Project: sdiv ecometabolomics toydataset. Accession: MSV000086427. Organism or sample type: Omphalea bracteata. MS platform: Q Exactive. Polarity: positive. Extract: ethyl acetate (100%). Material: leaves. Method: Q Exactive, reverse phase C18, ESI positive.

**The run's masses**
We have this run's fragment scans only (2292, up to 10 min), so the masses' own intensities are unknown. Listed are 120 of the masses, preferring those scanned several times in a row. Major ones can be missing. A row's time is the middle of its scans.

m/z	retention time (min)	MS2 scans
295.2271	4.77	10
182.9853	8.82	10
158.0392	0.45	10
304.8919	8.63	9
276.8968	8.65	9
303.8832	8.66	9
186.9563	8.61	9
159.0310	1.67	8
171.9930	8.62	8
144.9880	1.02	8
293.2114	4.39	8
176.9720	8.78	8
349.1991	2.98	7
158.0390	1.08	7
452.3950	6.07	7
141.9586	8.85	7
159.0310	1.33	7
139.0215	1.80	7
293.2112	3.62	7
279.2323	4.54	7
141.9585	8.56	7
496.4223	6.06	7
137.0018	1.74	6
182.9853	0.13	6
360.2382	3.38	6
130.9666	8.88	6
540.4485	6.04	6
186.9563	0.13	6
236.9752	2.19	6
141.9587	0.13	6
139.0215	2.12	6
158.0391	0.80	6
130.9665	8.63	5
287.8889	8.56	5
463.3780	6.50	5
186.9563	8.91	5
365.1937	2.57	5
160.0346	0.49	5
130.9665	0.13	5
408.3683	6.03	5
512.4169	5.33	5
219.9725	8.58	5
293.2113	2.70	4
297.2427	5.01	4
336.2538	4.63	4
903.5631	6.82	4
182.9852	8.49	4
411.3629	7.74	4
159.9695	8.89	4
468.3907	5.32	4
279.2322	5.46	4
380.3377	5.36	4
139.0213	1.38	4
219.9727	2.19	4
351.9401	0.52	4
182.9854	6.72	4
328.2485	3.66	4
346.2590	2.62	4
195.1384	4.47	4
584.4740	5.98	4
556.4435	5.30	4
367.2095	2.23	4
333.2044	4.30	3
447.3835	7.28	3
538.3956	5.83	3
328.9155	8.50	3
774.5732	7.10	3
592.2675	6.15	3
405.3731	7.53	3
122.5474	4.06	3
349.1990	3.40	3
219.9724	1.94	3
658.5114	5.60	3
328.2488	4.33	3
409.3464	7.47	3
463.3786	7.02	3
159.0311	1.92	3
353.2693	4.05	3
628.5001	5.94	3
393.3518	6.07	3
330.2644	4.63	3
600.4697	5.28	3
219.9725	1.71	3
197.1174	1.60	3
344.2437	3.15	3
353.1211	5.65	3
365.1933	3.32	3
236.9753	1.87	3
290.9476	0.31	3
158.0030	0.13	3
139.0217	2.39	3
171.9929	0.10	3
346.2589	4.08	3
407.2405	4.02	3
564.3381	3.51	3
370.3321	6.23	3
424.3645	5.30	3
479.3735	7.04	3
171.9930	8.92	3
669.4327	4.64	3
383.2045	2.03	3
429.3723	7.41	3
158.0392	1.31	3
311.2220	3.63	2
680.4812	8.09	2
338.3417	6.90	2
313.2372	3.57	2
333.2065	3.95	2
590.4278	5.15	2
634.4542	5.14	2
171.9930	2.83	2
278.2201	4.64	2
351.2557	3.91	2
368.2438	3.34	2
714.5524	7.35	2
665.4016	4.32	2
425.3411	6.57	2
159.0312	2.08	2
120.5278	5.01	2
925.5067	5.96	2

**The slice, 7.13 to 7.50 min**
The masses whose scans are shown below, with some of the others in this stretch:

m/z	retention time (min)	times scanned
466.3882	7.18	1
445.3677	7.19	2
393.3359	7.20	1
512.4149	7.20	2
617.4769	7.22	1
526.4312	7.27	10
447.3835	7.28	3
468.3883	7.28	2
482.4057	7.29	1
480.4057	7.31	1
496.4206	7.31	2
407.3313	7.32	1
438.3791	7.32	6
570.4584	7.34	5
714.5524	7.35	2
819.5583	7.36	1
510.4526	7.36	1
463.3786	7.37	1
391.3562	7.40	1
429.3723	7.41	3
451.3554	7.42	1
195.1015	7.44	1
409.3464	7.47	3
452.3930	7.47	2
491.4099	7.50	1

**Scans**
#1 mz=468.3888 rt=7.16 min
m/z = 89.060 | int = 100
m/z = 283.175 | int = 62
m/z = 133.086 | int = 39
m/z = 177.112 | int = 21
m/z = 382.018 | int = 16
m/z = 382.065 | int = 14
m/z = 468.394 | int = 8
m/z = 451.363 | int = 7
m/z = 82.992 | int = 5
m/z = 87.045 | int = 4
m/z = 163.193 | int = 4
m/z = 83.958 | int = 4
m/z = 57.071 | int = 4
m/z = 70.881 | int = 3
Likely formula C24H50O7 ([M+NH4]+, ion C24H54NO7+). (p = 0.87).
Structure candidates for C24H50O7 [M+NH4]+, most likely first:
- 15% Hexaethylene glycol monododecyl ether, CCCCCCCCCCCCOCCOCCOCCOCCOCCOCCO
- 5% CCCCCCCCCCC(C)OCCOCCOCCOCCOCCOCCO (in silico)
- 4% CCCCCCCC(CCCC)OCCOCCOCCOCCOCCOCCO
- 76% something else
Fragment ions:
- 87.045: C4H7O2+
- 283.175: C12H27O7+
- 451.363: C24H51O7+
- 468.394: precursor

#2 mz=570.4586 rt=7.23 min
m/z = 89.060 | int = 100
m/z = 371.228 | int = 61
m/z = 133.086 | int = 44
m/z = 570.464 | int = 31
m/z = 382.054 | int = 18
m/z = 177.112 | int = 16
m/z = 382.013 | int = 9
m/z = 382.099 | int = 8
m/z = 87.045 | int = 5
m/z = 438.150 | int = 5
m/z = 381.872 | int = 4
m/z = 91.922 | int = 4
Likely formula C29H60O9 ([M+NH4]+, ion C29H64NO9+). (p = 0.93).
Structure candidates for C29H60O9 [M+NH4]+, most likely first:
- 26% CCCCCCCCCCCC(C)OCCOCCOCCOCCOCCOCCOCCOCCO
- 14% CCCCCCCCCCCCCOCCOCCOCCOCCOCCOCCOCCOCCO
- 4% CCCCCCCCCCC(CC)OCCOCCOCCOCCOCCOCCOCCOCCO (in silico)
- 3% CCCCCCC(CCCCCC)OCCOCCOCCOCCOCCOCCOCCOCCO (in silico)
- 53% something else
Fragment ions:
- 87.045: C4H7O2+
- 89.060: C4H9O2+
- 133.086: C6H13O3+
- 177.112: C8H17O4+
- 371.228: C16H35O9+
- 570.464: precursor

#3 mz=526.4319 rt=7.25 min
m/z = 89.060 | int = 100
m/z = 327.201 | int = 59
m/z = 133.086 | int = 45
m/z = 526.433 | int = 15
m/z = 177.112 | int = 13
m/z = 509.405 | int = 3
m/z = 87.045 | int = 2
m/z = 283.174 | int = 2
Likely formula C27H56O8 ([M+NH4]+, ion C27H60NO8+). (p = 0.99). Likely class: Organooxygen compounds.
Structure candidates for C27H56O8 [M+NH4]+, most likely first:
- 19% CCCCCCCCCCCCCOCCOCCOCCOCCOCCOCCOCCO
- 10% CCCCCCCCCCCC(C)OCCOCCOCCOCCOCCOCCOCCO (in silico)
- 71% something else
Fragment ions:
- 327.201: C14H31O8+
- 526.433: precursor

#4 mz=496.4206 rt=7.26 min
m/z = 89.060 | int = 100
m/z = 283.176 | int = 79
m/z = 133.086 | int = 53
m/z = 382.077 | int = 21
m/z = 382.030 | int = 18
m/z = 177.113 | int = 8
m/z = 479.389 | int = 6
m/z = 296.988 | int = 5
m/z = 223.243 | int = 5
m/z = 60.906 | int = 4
Likely formula C26H54O7 ([M+NH4]+, ion C26H58NO7+). (p = 0.89).
Fragment ions:
- 223.243: C16H31+
- 283.176: C12H27O7+

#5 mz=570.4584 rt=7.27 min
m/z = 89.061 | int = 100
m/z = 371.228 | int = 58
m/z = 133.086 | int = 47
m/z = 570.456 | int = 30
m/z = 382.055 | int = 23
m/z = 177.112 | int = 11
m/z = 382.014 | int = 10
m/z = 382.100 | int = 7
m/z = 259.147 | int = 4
Likely formula C29H60O9 ([M+NH4]+, ion C29H64NO9+). (p = 0.93).
Structure candidates for C29H60O9 [M+NH4]+, most likely first:
- 26% CCCCCCCCCCCC(C)OCCOCCOCCOCCOCCOCCOCCOCCO
- 14% CCCCCCCCCCCCCOCCOCCOCCOCCOCCOCCOCCOCCO
- 4% CCCCCCCCCCC(CC)OCCOCCOCCOCCOCCOCCOCCOCCO (in silico)
- 3% CCCCCCC(CCCCCC)OCCOCCOCCOCCOCCOCCOCCOCCO (in silico)
- 53% something else
Fragment ions:
- 89.061: C4H9O2+
- 133.086: C6H13O3+
- 177.112: C8H17O4+
- 371.228: C16H35O9+
- 570.456: precursor

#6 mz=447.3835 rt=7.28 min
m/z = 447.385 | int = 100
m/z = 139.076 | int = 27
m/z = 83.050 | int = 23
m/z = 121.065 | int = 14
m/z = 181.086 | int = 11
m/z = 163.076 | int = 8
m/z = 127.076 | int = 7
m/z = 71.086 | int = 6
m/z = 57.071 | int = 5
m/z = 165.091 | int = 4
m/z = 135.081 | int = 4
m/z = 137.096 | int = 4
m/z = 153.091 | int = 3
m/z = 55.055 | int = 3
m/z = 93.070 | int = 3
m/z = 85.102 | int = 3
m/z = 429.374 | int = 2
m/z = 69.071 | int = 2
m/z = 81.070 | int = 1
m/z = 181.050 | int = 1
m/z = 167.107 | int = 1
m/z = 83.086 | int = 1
Composition C29H51O3+; not identified further. (p = 0.97).
Fragment ions:
- 55.055: C4H7+
- 57.071: C4H9+
- 69.071: C5H9+
- 71.086: C5H11+
- 81.070: C6H9+
- 83.050: C5H7O+
- 83.086: C6H11+
- 85.102: C6H13+
- 93.070: C7H9+
- 121.065: C8H9O+
- 127.076: C7H11O2+
- 135.081: C9H11O+
- 137.096: C9H13O+
- 139.076: C8H11O2+
- 153.091: C9H13O2+
- 163.076: C10H11O2+
- 165.091: C10H13O2+
- 167.107: C10H15O2+
- 181.086: C10H13O3+
- 429.374: C29H49O2+
- 447.385: precursor

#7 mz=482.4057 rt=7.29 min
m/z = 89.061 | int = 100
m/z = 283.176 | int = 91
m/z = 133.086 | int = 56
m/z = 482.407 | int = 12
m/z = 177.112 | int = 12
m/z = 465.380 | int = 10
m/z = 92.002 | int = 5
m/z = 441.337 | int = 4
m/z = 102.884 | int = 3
Likely formula C25H52O7 ([M+NH4]+, ion C25H56NO7+). (p = 0.92). Likely class: Organooxygen compounds.
Structure candidates for C25H52O7 [M+NH4]+, most likely first:
- 28% CCCCCCCCCCCCCOCCOCCOCCOCCOCCOCCO
- 6% CCCCCCCCCCCC(C)OCCOCCOCCOCCOCCOCCO (in silico)
- 66% something else
Fragment ions:
- 283.176: C12H27O7+
- 465.380: C25H53O7+
- 482.407: precursor

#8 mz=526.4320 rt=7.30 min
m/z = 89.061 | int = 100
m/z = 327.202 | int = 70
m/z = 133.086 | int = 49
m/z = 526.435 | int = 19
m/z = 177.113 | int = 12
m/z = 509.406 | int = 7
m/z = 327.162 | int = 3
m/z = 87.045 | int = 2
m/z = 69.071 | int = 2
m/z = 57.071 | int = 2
Likely formula C27H56O8 ([M+NH4]+, ion C27H60NO8+). (p = 0.98).
Structure candidates for C27H56O8 [M+NH4]+, most likely first:
- 19% CCCCCCCCCCCCCOCCOCCOCCOCCOCCOCCOCCO
- 10% CCCCCCCCCCCC(C)OCCOCCOCCOCCOCCOCCOCCO (in silico)
- 71% something else
Fragment ions:
- 327.202: C14H31O8+
- 509.406: C27H57O8+
- 526.435: precursor

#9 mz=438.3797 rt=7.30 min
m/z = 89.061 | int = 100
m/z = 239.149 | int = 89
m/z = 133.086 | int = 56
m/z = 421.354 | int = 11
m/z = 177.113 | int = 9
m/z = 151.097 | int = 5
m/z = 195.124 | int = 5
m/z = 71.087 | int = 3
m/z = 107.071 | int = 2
Likely formula C23H48O6 ([M+NH4]+, ion C23H52NO6+). (p = 0.89).
Structure candidates for C23H48O6 [M+NH4]+, most likely first:
- 20% 2-[2-[2-[2-(2-tridecoxyethoxy)ethoxy]ethoxy]ethoxy]ethanol, CCCCCCCCCCCCCOCCOCCOCCOCCOCCO
- 11% CCCCCCCCCCCC(C)OCCOCCOCCOCCOCCO (in silico)
- 69% something else
Fragment ions:
- 151.097: C6H15O4+
- 195.124: C8H19O5+
- 239.149: C10H23O6+
- 421.354: C23H49O6+

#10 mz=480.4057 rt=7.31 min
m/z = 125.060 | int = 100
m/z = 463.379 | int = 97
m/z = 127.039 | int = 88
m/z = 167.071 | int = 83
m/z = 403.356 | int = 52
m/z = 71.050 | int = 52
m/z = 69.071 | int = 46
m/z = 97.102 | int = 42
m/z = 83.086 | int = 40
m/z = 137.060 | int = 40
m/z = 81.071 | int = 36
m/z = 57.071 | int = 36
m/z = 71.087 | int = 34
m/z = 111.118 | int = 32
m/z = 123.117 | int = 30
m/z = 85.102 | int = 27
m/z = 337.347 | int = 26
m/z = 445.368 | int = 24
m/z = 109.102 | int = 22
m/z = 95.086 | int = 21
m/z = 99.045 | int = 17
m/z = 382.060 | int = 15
Likely formula C29H50O4 ([M+NH4]+, ion C29H54NO4+). (p = 0.92).
Structure candidates for C29H50O4 [M+NH4]+, most likely first:
- 28% Alpha-Tocospiro A, CC(=O)C1(O)C(C)=C(C)C(=O)C12CCC(C)(CCCC(C)CCCC(C)CCCC(C)C)O2
- 5% CC(=O)C12OC(C)(CCCC(C)CCCC(C)CCCC(C)C)CCC1(O)C(=O)C(C)=C2C
- 67% something else
Fragment ions:
- 57.071: C4H9+
- 69.071: C5H9+
- 71.050: C4H7O+
- 71.087: C5H11+
- 81.071: C6H9+
- 83.086: C6H11+
- 85.102: C6H13+
- 95.086: C7H11+
- 97.102: C7H13+
- 99.045: C5H7O2+
- 109.102: C8H13+
- 111.118: C8H15+
- 123.117: C9H15+
- 125.060: C7H9O2+
- 127.039: C6H7O3+
- 137.060: C8H9O2+
- 167.071: C9H11O3+
- 337.347: C23H45O+
- 445.368: C29H49O3+
- 463.379: C29H51O4+

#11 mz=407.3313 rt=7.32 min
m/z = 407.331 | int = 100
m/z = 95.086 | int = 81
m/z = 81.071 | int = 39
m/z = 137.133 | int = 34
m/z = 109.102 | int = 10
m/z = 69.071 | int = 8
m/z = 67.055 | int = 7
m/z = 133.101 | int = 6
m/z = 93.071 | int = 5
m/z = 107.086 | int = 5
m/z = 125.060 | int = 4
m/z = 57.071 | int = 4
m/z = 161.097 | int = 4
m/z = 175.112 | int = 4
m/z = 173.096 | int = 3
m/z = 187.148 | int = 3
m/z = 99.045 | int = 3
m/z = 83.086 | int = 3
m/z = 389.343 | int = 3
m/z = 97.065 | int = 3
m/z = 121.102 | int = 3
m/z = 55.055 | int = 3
Tentative composition C29H43O+. Another ion of the same compound would help confirm this. (p = 0.63).
Fragment ions:
- 57.071: C4H9+
- 67.055: C5H7+
- 69.071: C5H9+
- 81.071: C6H9+
- 93.071: C7H9+
- 95.086: C7H11+
- 107.086: C8H11+
- 109.102: C8H13+
- 133.101: C10H13+
- 137.133: C10H17+
- 161.097: C11H13O+
- 175.112: C12H15O+
- 407.331: precursor

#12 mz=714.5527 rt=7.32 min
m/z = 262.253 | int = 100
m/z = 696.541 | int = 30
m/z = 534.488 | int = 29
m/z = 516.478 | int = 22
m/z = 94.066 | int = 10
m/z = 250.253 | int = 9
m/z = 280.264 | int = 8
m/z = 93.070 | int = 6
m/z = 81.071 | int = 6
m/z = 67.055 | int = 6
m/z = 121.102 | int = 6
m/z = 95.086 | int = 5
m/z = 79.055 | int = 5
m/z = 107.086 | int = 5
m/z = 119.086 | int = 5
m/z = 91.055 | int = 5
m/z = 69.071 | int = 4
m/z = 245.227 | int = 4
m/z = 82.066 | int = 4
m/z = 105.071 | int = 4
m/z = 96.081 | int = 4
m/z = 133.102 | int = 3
A weak lead: HexCer 34:2;O3, C40H75NO9, [M+H]+. (p = 0.62).
Fragment ions:
- 67.055: C5H7+
- 69.071: C5H9+
- 79.055: C6H7+
- 81.071: C6H9+
- 91.055: C7H7+
- 93.070: C7H9+
- 94.066: C6H8N+
- 95.086: C7H11+
- 107.086: C8H11+
- 119.086: C9H11+
- 121.102: C9H13+
- 250.253: C17H32N+
- 262.253: C18H32N+
- 280.264: C18H34NO+
- 516.478: C34H62NO2+
- 534.488: C34H64NO3+
- 696.541: C40H74NO8+

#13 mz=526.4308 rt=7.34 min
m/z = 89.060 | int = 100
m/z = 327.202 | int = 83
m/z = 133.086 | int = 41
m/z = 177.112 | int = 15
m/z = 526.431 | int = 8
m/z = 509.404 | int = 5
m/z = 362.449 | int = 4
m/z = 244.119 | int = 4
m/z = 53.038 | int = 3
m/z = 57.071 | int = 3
Likely formula C27H56O8 ([M+NH4]+, ion C27H60NO8+). (p = 0.97).
Structure candidates for C27H56O8 [M+NH4]+, most likely first:
- 19% CCCCCCCCCCCCCOCCOCCOCCOCCOCCOCCOCCO
- 10% CCCCCCCCCCCC(C)OCCOCCOCCOCCOCCOCCOCCO (in silico)
- 71% something else
Fragment ions:
- 327.202: C14H31O8+
- 526.431: precursor

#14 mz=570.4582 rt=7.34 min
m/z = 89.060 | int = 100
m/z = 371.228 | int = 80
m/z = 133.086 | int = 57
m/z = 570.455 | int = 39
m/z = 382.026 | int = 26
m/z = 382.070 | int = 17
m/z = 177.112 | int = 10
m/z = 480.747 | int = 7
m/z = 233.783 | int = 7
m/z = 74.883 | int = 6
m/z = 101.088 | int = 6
Likely formula C29H60O9 ([M+NH4]+, ion C29H64NO9+). (p = 0.92).
Structure candidates for C29H60O9 [M+NH4]+, most likely first:
- 26% CCCCCCCCCCCC(C)OCCOCCOCCOCCOCCOCCOCCOCCO
- 14% CCCCCCCCCCCCCOCCOCCOCCOCCOCCOCCOCCOCCO
- 4% CCCCCCCCCCC(CC)OCCOCCOCCOCCOCCOCCOCCOCCO (in silico)
- 3% CCCCCCC(CCCCCC)OCCOCCOCCOCCOCCOCCOCCOCCO (in silico)
- 53% something else
Fragment ions:
- 89.060: C4H9O2+
- 133.086: C6H13O3+
- 177.112: C8H17O4+
- 371.228: C16H35O9+
- 570.455: precursor

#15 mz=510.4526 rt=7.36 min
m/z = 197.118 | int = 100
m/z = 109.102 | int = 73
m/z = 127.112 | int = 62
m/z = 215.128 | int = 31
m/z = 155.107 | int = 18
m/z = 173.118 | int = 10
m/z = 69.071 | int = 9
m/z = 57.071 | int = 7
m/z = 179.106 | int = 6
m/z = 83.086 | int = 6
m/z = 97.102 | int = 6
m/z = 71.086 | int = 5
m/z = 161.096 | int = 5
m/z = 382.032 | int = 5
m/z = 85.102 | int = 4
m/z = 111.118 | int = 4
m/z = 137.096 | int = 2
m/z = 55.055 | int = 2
Level 4: C31H60NO4+.
Fragment ions:
- 57.071: C4H9+
- 69.071: C5H9+
- 71.086: C5H11+
- 83.086: C6H11+
- 85.102: C6H13+
- 97.102: C7H13+
- 109.102: C8H13+
- 127.112: C8H15O+
- 155.107: C9H15O2+
- 161.096: C11H13O+
- 173.118: C9H17O3+
- 179.106: C11H15O2+
- 197.118: C11H17O3+
- 215.128: C11H19O4+

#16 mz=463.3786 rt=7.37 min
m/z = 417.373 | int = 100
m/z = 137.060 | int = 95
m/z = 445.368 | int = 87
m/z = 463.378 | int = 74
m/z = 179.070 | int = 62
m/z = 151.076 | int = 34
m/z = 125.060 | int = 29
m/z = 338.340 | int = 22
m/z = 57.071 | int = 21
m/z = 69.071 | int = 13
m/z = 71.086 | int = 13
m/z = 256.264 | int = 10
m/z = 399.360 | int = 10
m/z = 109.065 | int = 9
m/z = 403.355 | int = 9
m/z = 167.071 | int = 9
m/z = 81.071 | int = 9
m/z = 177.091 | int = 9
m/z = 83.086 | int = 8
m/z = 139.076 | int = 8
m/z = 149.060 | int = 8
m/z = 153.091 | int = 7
Comes out with scan 10, and together they fit one molecule, C29H50O4, as [M+NH4]+ there and [M+H]+ here. That would make the ion C29H51O4+.
Fragment ions:
- 57.071: C4H9+
- 69.071: C5H9+
- 71.086: C5H11+
- 81.071: C6H9+
- 83.086: C6H11+
- 109.065: C7H9O+
- 125.060: C7H9O2+
- 137.060: C8H9O2+
- 139.076: C8H11O2+
- 149.060: C9H9O2+
- 151.076: C9H11O2+
- 153.091: C9H13O2+
- 167.071: C9H11O3+
- 177.091: C11H13O2+
- 179.070: C10H11O3+
- 417.373: C28H49O2+
- 445.368: C29H49O3+
- 463.378: precursor

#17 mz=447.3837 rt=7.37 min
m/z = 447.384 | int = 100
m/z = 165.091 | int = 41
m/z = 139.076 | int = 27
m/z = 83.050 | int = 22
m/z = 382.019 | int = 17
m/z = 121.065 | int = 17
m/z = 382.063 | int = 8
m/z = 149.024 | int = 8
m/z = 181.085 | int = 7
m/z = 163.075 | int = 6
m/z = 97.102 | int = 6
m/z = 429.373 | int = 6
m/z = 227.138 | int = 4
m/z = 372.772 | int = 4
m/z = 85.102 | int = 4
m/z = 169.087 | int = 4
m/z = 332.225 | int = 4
Composition C29H51O3+; not identified further. (p = 0.98).
Fragment ions:
- 83.050: C5H7O+
- 85.102: C6H13+
- 97.102: C7H13+
- 121.065: C8H9O+
- 139.076: C8H11O2+
- 165.091: C10H13O2+
- 169.087: C9H13O3+
- 429.373: C29H49O2+
- 447.384: precursor

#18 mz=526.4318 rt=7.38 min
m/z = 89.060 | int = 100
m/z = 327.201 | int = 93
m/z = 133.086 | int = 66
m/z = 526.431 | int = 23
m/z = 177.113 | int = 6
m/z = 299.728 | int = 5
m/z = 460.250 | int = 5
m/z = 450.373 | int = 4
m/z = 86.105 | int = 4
Likely formula C27H56O8 ([M+NH4]+, ion C27H60NO8+). (p = 0.97).
Structure candidates for C27H56O8 [M+NH4]+, most likely first:
- 19% CCCCCCCCCCCCCOCCOCCOCCOCCOCCOCCOCCO
- 10% CCCCCCCCCCCC(C)OCCOCCOCCOCCOCCOCCOCCO (in silico)
- 71% something else
Fragment ions:
- 327.201: C14H31O8+
- 526.431: precursor

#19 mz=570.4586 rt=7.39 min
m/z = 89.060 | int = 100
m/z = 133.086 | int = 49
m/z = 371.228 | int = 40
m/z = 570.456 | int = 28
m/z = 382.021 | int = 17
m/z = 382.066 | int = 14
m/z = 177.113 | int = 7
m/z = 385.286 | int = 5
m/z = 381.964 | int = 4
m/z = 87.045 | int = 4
Likely formula C29H60O9 ([M+NH4]+, ion C29H64NO9+). (p = 0.93).
Structure candidates for C29H60O9 [M+NH4]+, most likely first:
- 26% CCCCCCCCCCCC(C)OCCOCCOCCOCCOCCOCCOCCOCCO
- 14% CCCCCCCCCCCCCOCCOCCOCCOCCOCCOCCOCCOCCO
- 4% CCCCCCCCCCC(CC)OCCOCCOCCOCCOCCOCCOCCOCCO (in silico)
- 3% CCCCCCC(CCCCCC)OCCOCCOCCOCCOCCOCCOCCOCCO (in silico)
- 53% something else
Fragment ions:
- 89.060: C4H9O2+
- 133.086: C6H13O3+
- 177.113: C8H17O4+
- 371.228: C16H35O9+
- 570.456: precursor

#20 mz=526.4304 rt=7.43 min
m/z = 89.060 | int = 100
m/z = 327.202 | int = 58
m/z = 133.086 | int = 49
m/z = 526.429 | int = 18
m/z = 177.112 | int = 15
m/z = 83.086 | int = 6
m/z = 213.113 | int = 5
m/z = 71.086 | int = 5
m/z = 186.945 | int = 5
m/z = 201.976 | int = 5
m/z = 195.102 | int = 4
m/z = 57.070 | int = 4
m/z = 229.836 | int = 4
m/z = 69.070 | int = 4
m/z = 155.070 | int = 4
Likely formula C27H56O8 ([M+NH4]+, ion C27H60NO8+). (p = 0.96). Likely class: Organooxygen compounds.
Structure candidates for C27H56O8 [M+NH4]+, most likely first:
- 19% CCCCCCCCCCCCCOCCOCCOCCOCCOCCOCCOCCO
- 10% CCCCCCCCCCCC(C)OCCOCCOCCOCCOCCOCCOCCO (in silico)
- 71% something else
Fragment ions:
- 71.086: C5H11+
- 83.086: C6H11+
- 195.102: C11H15O3+
- 213.113: C11H17O4+
- 327.202: C14H31O8+
- 526.429: precursor

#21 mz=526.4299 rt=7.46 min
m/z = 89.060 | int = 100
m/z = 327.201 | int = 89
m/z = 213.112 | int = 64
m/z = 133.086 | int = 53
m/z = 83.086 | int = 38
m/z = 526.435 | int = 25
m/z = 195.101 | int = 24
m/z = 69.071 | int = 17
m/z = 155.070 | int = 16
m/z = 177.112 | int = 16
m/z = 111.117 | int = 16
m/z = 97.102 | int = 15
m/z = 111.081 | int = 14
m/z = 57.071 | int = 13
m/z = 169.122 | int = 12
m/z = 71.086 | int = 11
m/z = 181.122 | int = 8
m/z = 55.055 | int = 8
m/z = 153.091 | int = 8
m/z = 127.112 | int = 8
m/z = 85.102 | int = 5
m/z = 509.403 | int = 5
Likely formula C27H56O8 ([M+NH4]+, ion C27H60NO8+). A better scan would help confirm this. (p = 0.80).
Structure candidates for C27H56O8 [M+NH4]+, most likely first:
- 21% CCCCCCCCCCCCCOCCOCCOCCOCCOCCOCCOCCO
- 5% CCCCCCCCCCCC(C)OCCOCCOCCOCCOCCOCCOCCO (in silico)
- 74% something else
Fragment ions:
- 55.055: C4H7+
- 57.071: C4H9+
- 69.071: C5H9+
- 71.086: C5H11+
- 83.086: C6H11+
- 85.102: C6H13+
- 97.102: C7H13+
- 111.081: C7H11O+
- 111.117: C8H15+
- 127.112: C8H15O+
- 153.091: C9H13O2+
- 155.070: C8H11O3+
- 181.122: C11H17O2+
- 213.112: C11H17O4+
- 327.201: C14H31O8+
- 526.435: precursor

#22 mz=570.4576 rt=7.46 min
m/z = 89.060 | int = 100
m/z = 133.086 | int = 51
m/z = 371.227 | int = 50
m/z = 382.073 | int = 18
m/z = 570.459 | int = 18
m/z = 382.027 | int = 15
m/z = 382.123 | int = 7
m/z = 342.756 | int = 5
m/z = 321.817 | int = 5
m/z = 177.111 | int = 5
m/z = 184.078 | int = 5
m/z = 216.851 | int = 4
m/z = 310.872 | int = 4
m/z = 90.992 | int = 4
Tentative composition C29H64NO9+. The call may need more than this one scan. (p = 0.67).
Fragment ions:
- 89.060: C4H9O2+
- 133.086: C6H13O3+
- 371.227: C16H35O9+
- 570.459: precursor

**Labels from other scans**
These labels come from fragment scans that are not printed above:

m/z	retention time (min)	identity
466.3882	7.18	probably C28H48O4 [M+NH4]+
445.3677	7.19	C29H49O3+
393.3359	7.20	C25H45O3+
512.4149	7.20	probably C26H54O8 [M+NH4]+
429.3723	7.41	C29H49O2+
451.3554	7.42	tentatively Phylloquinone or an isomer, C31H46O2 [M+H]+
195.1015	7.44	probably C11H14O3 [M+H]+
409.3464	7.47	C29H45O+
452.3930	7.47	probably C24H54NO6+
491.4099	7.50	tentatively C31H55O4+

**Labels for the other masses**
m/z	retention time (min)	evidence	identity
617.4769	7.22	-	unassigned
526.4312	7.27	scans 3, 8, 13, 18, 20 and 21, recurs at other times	probably C27H56O8 [M+NH4]+ (perhaps background, or a peak's tail)
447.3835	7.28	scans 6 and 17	C29H51O3+
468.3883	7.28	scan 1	probably C24H50O7 [M+NH4]+
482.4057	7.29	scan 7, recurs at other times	probably C25H52O7 [M+NH4]+ (perhaps background, or a peak's tail)
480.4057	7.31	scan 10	probably C29H50O4 [M+NH4]+
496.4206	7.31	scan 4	probably C26H54O7 [M+NH4]+
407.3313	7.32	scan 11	tentatively C29H43O+
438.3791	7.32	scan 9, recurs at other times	probably C23H48O6 [M+NH4]+ (perhaps background, or a peak's tail)
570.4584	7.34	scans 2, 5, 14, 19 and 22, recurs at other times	probably C29H60O9 [M+NH4]+ (perhaps background, or a peak's tail)
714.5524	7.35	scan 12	tentatively HexCer 34:2;O3, C40H75NO9 [M+H]+
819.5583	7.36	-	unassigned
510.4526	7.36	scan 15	C31H60NO4+
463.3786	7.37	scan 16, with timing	probably [M+H]+ of the molecule that gives 480.4057 (C29H50O4)
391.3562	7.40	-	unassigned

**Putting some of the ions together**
- At 7.31 min, 2 masses probably come from one molecule, C29H50O4: 480.4057 [M+NH4]+ and 463.3786 [M+H]+.